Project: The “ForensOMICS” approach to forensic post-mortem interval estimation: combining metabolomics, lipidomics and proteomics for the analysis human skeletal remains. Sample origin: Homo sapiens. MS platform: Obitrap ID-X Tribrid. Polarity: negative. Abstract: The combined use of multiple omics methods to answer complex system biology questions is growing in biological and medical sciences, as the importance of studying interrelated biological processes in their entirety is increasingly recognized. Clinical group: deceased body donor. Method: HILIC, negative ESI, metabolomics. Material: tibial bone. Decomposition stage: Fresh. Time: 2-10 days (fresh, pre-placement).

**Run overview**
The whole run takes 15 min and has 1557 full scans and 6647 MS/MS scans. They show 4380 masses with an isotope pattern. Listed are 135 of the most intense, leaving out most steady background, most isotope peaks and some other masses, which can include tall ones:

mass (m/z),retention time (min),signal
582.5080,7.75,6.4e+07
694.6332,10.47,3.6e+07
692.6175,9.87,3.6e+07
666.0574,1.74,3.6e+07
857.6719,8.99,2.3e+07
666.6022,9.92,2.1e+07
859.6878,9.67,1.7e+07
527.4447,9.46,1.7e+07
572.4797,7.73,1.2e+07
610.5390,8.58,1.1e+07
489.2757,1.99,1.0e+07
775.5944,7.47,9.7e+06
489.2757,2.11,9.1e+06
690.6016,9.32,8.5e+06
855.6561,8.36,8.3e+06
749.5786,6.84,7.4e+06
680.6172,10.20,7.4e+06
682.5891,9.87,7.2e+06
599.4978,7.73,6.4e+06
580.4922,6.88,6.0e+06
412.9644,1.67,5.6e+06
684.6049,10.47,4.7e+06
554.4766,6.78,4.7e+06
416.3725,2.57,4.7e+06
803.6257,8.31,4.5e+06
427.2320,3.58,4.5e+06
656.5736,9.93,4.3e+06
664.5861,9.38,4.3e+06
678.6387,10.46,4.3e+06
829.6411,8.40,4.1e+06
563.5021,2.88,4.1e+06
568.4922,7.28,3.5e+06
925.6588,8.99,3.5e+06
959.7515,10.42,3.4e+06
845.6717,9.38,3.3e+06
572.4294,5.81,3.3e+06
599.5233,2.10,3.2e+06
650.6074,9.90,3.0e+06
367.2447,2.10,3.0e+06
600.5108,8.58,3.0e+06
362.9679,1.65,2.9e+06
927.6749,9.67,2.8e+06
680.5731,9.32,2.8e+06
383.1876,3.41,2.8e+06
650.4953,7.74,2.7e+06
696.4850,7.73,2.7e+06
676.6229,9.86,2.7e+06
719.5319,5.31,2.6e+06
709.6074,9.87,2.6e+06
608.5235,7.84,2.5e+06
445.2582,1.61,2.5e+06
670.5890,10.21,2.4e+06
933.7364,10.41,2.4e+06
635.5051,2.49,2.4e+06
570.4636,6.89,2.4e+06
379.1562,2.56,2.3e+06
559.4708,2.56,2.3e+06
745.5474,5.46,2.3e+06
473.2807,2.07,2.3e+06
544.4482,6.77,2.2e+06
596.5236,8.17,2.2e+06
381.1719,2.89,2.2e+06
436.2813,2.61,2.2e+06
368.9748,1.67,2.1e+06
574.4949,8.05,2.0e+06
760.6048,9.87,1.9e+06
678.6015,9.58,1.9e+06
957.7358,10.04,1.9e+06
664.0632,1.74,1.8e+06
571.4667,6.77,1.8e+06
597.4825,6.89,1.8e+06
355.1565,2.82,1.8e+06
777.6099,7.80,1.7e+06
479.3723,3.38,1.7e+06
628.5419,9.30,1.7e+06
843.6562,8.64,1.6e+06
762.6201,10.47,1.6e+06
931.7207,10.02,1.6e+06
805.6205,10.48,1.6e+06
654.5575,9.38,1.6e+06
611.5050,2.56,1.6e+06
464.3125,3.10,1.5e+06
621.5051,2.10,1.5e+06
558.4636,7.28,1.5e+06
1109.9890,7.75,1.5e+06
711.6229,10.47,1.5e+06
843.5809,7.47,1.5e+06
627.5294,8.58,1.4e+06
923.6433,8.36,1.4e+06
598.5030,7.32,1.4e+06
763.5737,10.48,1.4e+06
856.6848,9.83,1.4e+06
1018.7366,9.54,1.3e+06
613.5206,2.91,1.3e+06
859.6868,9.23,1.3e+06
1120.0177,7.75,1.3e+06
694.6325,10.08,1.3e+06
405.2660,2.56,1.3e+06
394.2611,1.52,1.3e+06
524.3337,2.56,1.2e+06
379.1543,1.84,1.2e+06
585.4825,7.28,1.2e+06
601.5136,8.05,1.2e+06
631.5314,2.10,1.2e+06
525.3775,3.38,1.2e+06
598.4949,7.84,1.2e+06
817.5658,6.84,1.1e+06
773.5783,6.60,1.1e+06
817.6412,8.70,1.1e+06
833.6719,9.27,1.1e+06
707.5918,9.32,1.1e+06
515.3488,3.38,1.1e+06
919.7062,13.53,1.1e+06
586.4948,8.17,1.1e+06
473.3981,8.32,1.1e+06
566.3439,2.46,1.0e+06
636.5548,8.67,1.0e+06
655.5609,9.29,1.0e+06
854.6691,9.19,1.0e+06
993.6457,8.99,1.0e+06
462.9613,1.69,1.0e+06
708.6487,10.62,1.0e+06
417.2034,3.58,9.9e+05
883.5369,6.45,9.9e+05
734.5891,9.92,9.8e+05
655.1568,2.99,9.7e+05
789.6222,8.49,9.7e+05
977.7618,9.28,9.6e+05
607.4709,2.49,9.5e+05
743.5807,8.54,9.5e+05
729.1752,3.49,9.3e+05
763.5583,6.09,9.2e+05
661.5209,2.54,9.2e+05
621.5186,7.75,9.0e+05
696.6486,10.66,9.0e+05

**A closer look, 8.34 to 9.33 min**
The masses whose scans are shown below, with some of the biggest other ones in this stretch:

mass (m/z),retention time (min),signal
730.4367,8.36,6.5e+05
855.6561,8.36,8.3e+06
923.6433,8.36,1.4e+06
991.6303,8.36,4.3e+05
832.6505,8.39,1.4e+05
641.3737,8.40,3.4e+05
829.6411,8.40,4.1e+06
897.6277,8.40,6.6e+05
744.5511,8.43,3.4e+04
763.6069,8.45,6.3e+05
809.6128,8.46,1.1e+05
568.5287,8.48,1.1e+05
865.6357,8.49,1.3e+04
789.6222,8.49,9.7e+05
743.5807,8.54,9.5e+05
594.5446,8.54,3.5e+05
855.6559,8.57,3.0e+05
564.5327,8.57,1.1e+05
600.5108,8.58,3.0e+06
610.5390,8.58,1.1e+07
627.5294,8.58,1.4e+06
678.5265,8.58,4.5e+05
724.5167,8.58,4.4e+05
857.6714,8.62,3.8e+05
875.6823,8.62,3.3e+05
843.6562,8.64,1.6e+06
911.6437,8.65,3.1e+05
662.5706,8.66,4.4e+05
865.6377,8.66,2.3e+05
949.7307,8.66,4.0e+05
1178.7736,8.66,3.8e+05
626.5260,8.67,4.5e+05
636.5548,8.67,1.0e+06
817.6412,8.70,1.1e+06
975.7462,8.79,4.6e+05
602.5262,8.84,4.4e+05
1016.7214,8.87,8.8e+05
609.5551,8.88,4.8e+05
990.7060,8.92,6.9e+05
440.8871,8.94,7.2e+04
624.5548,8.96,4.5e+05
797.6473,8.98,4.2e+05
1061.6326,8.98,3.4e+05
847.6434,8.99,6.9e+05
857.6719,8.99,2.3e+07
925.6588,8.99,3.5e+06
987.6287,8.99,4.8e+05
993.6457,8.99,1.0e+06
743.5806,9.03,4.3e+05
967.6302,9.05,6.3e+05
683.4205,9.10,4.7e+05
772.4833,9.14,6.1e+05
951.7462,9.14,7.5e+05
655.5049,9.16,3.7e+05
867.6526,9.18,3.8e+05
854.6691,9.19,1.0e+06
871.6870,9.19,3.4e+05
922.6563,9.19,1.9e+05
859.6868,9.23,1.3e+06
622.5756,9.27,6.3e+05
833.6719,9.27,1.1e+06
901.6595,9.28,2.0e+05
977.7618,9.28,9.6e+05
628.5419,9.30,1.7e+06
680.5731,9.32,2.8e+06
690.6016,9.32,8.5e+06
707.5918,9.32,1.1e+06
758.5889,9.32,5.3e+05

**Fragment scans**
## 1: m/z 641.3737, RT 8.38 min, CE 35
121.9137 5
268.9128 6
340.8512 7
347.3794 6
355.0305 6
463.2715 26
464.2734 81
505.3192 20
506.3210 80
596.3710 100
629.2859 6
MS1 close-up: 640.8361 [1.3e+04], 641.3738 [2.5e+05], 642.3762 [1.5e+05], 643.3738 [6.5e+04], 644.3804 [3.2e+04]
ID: Candidate ion formulas, none certain: C37H53O9-, score 0.08.

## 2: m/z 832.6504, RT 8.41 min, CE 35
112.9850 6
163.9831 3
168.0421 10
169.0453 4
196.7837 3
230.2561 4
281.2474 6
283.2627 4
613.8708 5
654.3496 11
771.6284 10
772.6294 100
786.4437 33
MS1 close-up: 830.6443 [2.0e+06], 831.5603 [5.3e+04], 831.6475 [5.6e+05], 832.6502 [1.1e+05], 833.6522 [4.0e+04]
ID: Tentatively the lipid HexCer 38:0;O3 (C44H87NO9, [M+CH3COO]-). (p = 0.66).
Fragment ions: 281.2474 C18H33O2-; 283.2627 C18H35O2-; 771.6284 C45H87O9- loss of CH3NO2; 772.6294 C44H86NO9- loss of C2H4O2

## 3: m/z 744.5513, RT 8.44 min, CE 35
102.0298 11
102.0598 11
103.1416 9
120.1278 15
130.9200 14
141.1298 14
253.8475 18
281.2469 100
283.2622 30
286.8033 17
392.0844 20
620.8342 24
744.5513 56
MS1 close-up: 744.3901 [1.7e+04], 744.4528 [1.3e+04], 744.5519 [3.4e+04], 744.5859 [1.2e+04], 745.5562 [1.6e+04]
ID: Likely the lipid PE 36:1 (C41H80NO8P, [M-H]-). (p = 0.77) The spectrum may be mixed.
Fragment ions: 281.2469 C18H33O2-; 283.2622 C18H35O2-; 744.5513 C41H79NO8P- precursor

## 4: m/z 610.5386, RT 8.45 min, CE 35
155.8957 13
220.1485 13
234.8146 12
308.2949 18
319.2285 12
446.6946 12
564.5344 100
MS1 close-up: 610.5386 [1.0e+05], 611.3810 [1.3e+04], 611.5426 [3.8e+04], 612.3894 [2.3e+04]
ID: Best ion formula, uncertain: C37H72NO5-. (p = 0.59).
Fragment ions: 308.2949 C20H38NO-; 319.2285 C20H31O3-; 564.5344 C36H70NO3- loss of CH2O2

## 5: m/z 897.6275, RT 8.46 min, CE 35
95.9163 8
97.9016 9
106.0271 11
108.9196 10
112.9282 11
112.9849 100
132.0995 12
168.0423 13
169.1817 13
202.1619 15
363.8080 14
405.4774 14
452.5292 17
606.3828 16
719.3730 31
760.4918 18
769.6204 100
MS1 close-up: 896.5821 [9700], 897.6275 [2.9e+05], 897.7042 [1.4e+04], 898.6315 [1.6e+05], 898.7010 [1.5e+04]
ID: Best ion formula, uncertain: C47H91N2NaO10P-. Another ion of the same compound would help confirm this. (p = 0.87).
Fragment ions: 106.0271 C4H5NNaO-; 112.9849 C2H2NaO4-

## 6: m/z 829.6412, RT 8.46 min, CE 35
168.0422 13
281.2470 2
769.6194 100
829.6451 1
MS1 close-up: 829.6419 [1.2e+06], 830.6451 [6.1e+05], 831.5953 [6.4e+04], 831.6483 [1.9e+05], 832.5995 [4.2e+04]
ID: Likely the lipid SM 40:2;O2 (C45H89N2O6P, [M+HCOO]-). (p = 0.86).
Fragment ions: 168.0422 C4H11NO4P-; 769.6194 C44H86N2O6P- loss of C2H4O2; 829.6451 C46H90N2O8P- precursor

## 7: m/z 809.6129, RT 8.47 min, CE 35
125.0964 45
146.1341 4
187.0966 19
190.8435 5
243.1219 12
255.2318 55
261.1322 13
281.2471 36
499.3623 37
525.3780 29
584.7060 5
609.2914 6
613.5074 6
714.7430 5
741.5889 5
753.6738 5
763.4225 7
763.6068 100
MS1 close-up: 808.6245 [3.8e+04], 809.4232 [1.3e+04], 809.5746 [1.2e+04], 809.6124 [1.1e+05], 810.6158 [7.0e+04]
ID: Ion formula C47H85O10-; adduct and structure open. (p = 1.00).
Fragment ions: 125.0964 C8H13O-; 187.0966 C9H15O4-; 243.1219 C12H19O5-; 255.2318 C16H31O2-; 261.1322 C12H21O6-; 281.2471 C18H33O2-; 499.3623 C28H51O7-; 525.3780 C30H53O7-; 613.5074 C36H69O7-; 741.5889 C43H81O9- loss of C4H4O; 763.6068 C46H83O8- loss of CH2O2

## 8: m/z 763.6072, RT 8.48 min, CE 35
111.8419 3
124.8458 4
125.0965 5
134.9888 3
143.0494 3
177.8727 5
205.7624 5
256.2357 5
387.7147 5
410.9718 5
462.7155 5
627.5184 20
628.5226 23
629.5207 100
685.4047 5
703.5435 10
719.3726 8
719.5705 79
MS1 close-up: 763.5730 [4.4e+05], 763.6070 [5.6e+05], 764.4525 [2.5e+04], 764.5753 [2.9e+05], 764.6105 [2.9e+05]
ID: Ion formula C46H83O8-; adduct and structure open. This scan alone may not settle the call.

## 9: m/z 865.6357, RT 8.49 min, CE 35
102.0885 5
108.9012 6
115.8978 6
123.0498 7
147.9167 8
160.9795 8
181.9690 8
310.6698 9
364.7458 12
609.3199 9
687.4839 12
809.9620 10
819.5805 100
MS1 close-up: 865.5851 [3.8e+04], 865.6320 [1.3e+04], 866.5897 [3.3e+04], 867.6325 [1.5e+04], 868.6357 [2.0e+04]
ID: Best ion formula, uncertain: C47H91N2NaO8P-. Another ion of the same compound would help confirm this. (p = 0.80) The spectrum may be mixed.
Fragment ions: 819.5805 C46H85NaO8P- loss of CH6N2

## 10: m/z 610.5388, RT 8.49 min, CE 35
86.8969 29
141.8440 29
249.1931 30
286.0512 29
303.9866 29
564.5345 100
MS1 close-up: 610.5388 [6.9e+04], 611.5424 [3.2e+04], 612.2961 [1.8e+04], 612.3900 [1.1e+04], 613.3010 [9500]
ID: Best ion formula, uncertain: C37H72NO5-. (p = 0.66).
Fragment ions: 564.5345 C36H70NO3- loss of CH2O2

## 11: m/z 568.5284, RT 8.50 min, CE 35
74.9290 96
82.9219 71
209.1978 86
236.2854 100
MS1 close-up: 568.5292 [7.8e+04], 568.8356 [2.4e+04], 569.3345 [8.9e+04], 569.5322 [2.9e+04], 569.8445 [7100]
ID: Best ion formula, uncertain: C35H70NO4-. Another ion of the same compound would help confirm this. Some main peaks are unassigned, so the spectrum may be mixed.

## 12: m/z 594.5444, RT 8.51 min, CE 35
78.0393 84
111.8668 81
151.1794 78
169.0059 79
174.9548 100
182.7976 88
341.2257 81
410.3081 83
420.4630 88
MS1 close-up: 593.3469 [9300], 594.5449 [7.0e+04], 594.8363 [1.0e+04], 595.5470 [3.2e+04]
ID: Best ion formula, uncertain: C37H72NO4-. Another ion of the same compound would help confirm this. Some main peaks are unassigned, so the spectrum may be mixed.

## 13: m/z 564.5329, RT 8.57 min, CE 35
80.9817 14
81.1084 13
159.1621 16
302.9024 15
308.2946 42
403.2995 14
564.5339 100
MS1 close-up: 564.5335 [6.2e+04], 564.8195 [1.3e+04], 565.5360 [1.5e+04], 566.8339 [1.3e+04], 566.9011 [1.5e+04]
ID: Elutes with scan 4, and together they fit one molecule, C36H71NO3, as [M+HCOO]- there and [M-H]- here. Tentatively the lipid Cer 36:1;O2 (C36H71NO3, [M-H]-). Another ion of the same compound would help confirm this. (p = 0.54).
Fragment ions: 308.2946 C20H38NO-; 564.5339 C36H70NO3- precursor

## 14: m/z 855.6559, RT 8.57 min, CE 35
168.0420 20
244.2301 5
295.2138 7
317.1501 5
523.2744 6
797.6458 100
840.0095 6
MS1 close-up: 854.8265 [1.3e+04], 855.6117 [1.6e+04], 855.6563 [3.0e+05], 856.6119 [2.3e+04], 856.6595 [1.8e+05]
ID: Ion C48H92N2O8P-, likely [M+CH3COO]- of C46H89N2O6P; structure open. This scan alone may not settle the call. (p = 0.75).
Fragment ions: 168.0420 C4H11NO4P-

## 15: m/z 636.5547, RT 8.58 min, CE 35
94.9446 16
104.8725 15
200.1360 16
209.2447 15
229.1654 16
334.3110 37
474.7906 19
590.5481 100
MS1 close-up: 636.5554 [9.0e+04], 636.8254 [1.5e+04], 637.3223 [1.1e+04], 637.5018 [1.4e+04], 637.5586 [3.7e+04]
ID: Best ion formula, uncertain: C39H74NO5-. (p = 0.80).
Fragment ions: 334.3110 C22H40NO-; 590.5481 C38H72NO3- loss of CH2O2

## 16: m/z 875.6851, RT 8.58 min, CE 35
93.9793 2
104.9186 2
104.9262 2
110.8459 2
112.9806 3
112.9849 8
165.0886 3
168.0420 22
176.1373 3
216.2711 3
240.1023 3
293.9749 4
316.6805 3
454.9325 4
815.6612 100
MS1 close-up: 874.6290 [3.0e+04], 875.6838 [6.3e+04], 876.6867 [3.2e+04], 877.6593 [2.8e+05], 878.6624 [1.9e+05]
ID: Tentatively the lipid SM 42:1;O3 (C47H95N2O7P, [M+HCOO]-). (p = 0.69).
Fragment ions: 168.0420 C4H11NO4P-; 815.6612 C46H92N2O7P- loss of C2H4O2

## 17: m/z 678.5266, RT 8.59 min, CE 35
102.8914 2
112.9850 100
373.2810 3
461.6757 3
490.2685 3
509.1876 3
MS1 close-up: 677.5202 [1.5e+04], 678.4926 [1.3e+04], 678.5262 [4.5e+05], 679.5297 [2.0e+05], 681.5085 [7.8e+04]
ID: Elutes with scan 13, and the two masses fit one molecule, C36H71NO3, as [M-H]- there and [M+CF3COO]- here. Without that clue: Ion formula C38H73NNaO7-; adduct and structure open. Another ion of the same compound would help confirm this. (p = 0.98).
Fragment ions: 112.9850 C2H2NaO4-

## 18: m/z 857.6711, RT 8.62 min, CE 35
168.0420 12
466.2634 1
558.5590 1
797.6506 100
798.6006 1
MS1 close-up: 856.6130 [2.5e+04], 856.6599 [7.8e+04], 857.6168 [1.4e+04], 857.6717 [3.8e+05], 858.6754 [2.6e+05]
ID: sphingomyelin; SM 42:2;O2; C47H93N2O6P; [M+HCOO]-.
Fragment ions: 168.0420 C4H11NO4P-; 797.6506 C46H90N2O6P- loss of C2H4O2

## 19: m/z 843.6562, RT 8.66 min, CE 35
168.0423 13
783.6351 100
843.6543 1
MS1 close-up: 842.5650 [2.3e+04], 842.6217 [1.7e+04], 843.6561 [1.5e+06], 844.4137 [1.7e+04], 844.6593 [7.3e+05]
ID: [M+HCOO]- of SM 41:2;O2, C46H91N2O6P. (p = 0.98).
Fragment ions: 168.0423 C4H11NO4P-; 783.6351 C45H88N2O6P- loss of C2H4O2; 843.6543 C47H92N2O8P- precursor

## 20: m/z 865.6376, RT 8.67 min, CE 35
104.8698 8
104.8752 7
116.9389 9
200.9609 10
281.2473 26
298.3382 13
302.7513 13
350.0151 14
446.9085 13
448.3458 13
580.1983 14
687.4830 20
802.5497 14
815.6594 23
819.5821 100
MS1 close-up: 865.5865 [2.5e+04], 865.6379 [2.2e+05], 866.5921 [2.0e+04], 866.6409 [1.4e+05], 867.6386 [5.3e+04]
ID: Elutes with scan 19, and the two masses fit one molecule, C46H91N2O6P, as [M+HCOO]- there and [M-H+HCOONa]- here. The ion is then C47H91N2NaO8P-.
Fragment ions: 819.5821 C46H85NaO8P- loss of CH6N2

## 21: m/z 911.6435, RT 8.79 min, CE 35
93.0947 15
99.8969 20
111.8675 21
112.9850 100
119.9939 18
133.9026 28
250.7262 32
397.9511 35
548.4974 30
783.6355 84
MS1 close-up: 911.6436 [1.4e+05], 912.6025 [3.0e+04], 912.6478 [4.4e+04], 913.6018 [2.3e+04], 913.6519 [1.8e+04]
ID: Elutes with scan 19, and together they fit one molecule, C46H91N2O6P, as [M+HCOO]- there and [M+HCOO+HCOONa]- here. The ion is then C48H93N2NaO10P-.
Fragment ions: 112.9850 C2H2NaO4-; 119.9939 C2H2NO5-

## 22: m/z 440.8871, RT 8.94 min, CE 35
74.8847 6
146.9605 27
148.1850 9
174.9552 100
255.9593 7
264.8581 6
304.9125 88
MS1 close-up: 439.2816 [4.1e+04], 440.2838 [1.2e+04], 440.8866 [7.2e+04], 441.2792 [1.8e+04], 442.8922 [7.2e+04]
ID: Likely inorganic or metal-containing ion. This scan alone may not settle the call. (p = 0.78)

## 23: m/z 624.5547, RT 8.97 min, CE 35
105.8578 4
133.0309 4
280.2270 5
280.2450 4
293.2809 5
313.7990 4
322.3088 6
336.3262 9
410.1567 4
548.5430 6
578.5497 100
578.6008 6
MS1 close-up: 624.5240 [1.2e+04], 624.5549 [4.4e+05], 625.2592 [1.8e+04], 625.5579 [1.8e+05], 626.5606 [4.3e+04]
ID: Ion formula C38H74NO5-; adduct and structure open. (p = 1.00). Likely class: Sphingolipids.
Fragment ions: 280.2270 C17H30NO2-; 322.3088 C21H40NO-; 336.3262 C22H42NO-; 548.5430 C36H70NO2- loss of C2H4O3; 578.5497 C37H72NO3- loss of CH2O2

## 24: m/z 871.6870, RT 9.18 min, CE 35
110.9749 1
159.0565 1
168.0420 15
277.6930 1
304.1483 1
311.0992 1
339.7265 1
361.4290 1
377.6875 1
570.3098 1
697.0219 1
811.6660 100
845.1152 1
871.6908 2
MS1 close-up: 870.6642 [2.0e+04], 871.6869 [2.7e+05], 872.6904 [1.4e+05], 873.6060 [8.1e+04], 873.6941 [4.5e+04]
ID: Lipid: SM 43:2;O2 (C48H95N2O6P, [M+HCOO]-).
Fragment ions: 168.0420 C4H11NO4P-; 811.6660 C47H92N2O6P- loss of C2H4O2; 871.6908 C49H96N2O8P- precursor

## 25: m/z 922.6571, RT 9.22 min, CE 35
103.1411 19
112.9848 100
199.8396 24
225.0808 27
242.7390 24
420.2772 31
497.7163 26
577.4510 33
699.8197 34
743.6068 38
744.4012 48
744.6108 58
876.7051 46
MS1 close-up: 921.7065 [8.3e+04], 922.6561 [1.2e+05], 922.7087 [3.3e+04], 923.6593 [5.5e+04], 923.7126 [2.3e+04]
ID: Ion formula C50H93NNaO12-; adduct and structure open. Another ion of the same compound would help confirm this. (p = 0.98).
Fragment ions: 112.9848 C2H2NaO4-; 743.6068 C43H83O9-

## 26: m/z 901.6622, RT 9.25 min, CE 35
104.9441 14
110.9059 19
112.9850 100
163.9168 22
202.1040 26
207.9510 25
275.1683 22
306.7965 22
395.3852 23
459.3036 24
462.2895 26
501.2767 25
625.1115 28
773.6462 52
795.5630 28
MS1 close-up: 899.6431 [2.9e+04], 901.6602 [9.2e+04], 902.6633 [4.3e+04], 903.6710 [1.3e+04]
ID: Ion formula C47H95N2NaO10P-; adduct and structure open. Another ion of the same compound would help confirm this. (p = 0.93).
Fragment ions: 112.9850 C2H2NaO4-; 202.1040 C7H17NNaO4-; 395.3852 C26H51O2-

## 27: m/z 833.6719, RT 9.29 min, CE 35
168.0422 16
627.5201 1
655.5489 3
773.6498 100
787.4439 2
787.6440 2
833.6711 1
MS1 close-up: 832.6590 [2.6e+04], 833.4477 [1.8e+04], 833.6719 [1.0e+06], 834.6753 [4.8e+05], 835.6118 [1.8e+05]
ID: Level 3: SM 40:0;O2 | C45H93N2O6P | [M+HCOO]-.
Fragment ions: 168.0422 C4H11NO4P-; 773.6498 C44H90N2O6P- loss of C2H4O2; 833.6711 C46H94N2O8P- precursor

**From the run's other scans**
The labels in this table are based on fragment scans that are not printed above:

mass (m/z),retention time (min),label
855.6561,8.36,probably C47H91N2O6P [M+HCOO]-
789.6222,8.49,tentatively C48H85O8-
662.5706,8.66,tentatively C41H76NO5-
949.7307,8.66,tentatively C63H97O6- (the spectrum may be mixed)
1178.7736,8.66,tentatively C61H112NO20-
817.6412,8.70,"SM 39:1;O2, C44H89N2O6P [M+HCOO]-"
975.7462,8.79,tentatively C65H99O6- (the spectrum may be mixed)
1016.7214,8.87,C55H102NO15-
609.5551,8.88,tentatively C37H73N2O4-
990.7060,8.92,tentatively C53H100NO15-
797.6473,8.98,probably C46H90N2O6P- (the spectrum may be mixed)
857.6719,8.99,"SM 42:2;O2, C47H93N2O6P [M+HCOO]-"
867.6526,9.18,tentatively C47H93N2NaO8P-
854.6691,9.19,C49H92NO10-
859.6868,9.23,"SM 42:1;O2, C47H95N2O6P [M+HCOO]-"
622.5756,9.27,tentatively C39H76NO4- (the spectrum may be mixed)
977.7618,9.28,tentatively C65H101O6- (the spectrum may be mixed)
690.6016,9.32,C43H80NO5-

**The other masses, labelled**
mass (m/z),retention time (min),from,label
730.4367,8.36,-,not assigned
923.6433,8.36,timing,probably [M+HCOO+HCOONa]- of the molecule that gives 855.6561 (C47H91N2O6P)
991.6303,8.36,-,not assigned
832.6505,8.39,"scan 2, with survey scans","probably an isotope peak of 829.6411, and not the ion that its scan alone suggests"
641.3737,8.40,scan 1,not assigned
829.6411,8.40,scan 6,"likely SM 40:2;O2, C45H89N2O6P [M+HCOO]-"
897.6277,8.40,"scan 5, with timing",probably [M+HCOO+HCOONa]- of the molecule that gives 829.6411 (likely SM 40:2;O2)
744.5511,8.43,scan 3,"likely PE 36:1, C41H80NO8P [M-H]- (the spectrum may be mixed)"
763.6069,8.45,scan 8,probably C46H83O8-
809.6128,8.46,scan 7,C47H85O10-
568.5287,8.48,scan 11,tentatively C35H70NO4- (the spectrum may be mixed)
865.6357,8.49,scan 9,tentatively C47H91N2NaO8P- (the spectrum may be mixed)
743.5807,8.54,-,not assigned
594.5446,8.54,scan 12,tentatively C37H72NO4- (the spectrum may be mixed)
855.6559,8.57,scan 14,probably C46H89N2O6P [M+CH3COO]-
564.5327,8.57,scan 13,"tentatively Cer 36:1;O2, C36H71NO3 [M-H]-"
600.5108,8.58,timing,probably [M+Cl]- of the molecule that gives 564.5327 (tentatively Cer 36:1;O2)
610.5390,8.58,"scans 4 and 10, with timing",probably [M+HCOO]- of the molecule that gives 564.5327 (tentatively Cer 36:1;O2)
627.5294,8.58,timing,probably [M+NO3]- of the molecule that gives 564.5327 (tentatively Cer 36:1;O2)
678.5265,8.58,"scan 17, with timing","probably C38H73NNaO7-, though it may just be [M+CF3COO]- of the molecule that gives 564.5327 (tentatively Cer 36:1;O2)"
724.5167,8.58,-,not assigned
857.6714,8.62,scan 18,"SM 42:2;O2, C47H93N2O6P [M+HCOO]-"
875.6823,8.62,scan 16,"tentatively SM 42:1;O3, C47H95N2O7P [M+HCOO]-"
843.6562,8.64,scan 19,"SM 41:2;O2, C46H91N2O6P [M+HCOO]-"
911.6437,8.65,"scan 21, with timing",probably [M+HCOO+HCOONa]- of the molecule that gives 843.6562 (SM 41:2;O2)
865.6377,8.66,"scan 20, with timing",probably [M-H+HCOONa]- of the molecule that gives 843.6562 (SM 41:2;O2)
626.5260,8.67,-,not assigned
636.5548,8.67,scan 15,tentatively C39H74NO5-
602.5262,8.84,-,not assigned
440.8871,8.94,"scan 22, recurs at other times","probably an inorganic or metal-containing ion (perhaps background, or a peak's tail)"
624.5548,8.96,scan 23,C38H74NO5-
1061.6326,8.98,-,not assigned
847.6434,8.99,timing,probably [M+Cl]- of the molecule that gives 857.6719 (SM 42:2;O2)
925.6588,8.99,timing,probably [M+HCOO+HCOONa]- of the molecule that gives 857.6719 (SM 42:2;O2)
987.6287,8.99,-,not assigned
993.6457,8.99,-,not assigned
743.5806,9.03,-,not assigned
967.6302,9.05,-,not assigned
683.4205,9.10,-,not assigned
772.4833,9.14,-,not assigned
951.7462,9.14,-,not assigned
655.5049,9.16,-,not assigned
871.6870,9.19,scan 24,"SM 43:2;O2, C48H95N2O6P [M+HCOO]-"
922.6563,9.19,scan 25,probably C50H93NNaO12-
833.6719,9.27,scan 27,"SM 40:0;O2, C45H93N2O6P [M+HCOO]-"
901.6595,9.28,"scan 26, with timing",probably [M+HCOO+HCOONa]- of the molecule that gives 833.6719 (SM 40:0;O2)
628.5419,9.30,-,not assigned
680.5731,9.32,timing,probably [M+Cl]- of the molecule that gives 690.6016 (C42H79NO3)
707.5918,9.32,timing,probably [M+NO3]- of the molecule that gives 690.6016 (C42H79NO3)
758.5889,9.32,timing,probably [M+HCOO+HCOONa]- of the molecule that gives 690.6016 (C42H79NO3)

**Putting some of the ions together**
- At 8.36 min, 2 masses probably come from one molecule, C47H91N2O6P: 855.6561 [M+HCOO]- and 923.6433 [M+HCOO+HCOONa]-.
- At 8.40 min, 2 masses probably come from one molecule, likely SM 40:2;O2 (C45H89N2O6P): 829.6411 [M+HCOO]- and 897.6277 [M+HCOO+HCOONa]-.
- At 8.57 min, 4 masses probably come from one molecule, tentatively Cer 36:1;O2 (C36H71NO3): 564.5327 [M-H]-, 610.5390 [M+HCOO]-, 600.5108 [M+Cl]- and 627.5294 [M+NO3]-.
- At 8.64 min, 3 masses probably come from one molecule, SM 41:2;O2 (C46H91N2O6P): 843.6562 [M+HCOO]-, 865.6377 [M-H+HCOONa]- and 911.6437 [M+HCOO+HCOONa]-.
- At 8.99 min, 3 masses probably come from one molecule, SM 42:2;O2 (C47H93N2O6P): 857.6719 [M+HCOO]-, 847.6434 [M+Cl]- and 925.6588 [M+HCOO+HCOONa]-.
- At 9.27 min, 2 masses probably come from one molecule, SM 40:0;O2 (C45H93N2O6P): 833.6719 [M+HCOO]- and 901.6595 [M+HCOO+HCOONa]-.
- At 9.32 min, 4 masses probably come from one molecule, C42H79NO3: 690.6016 [M+HCOO]-, 680.5731 [M+Cl]-, 707.5918 [M+NO3]- and 758.5889 [M+HCOO+HCOONa]-.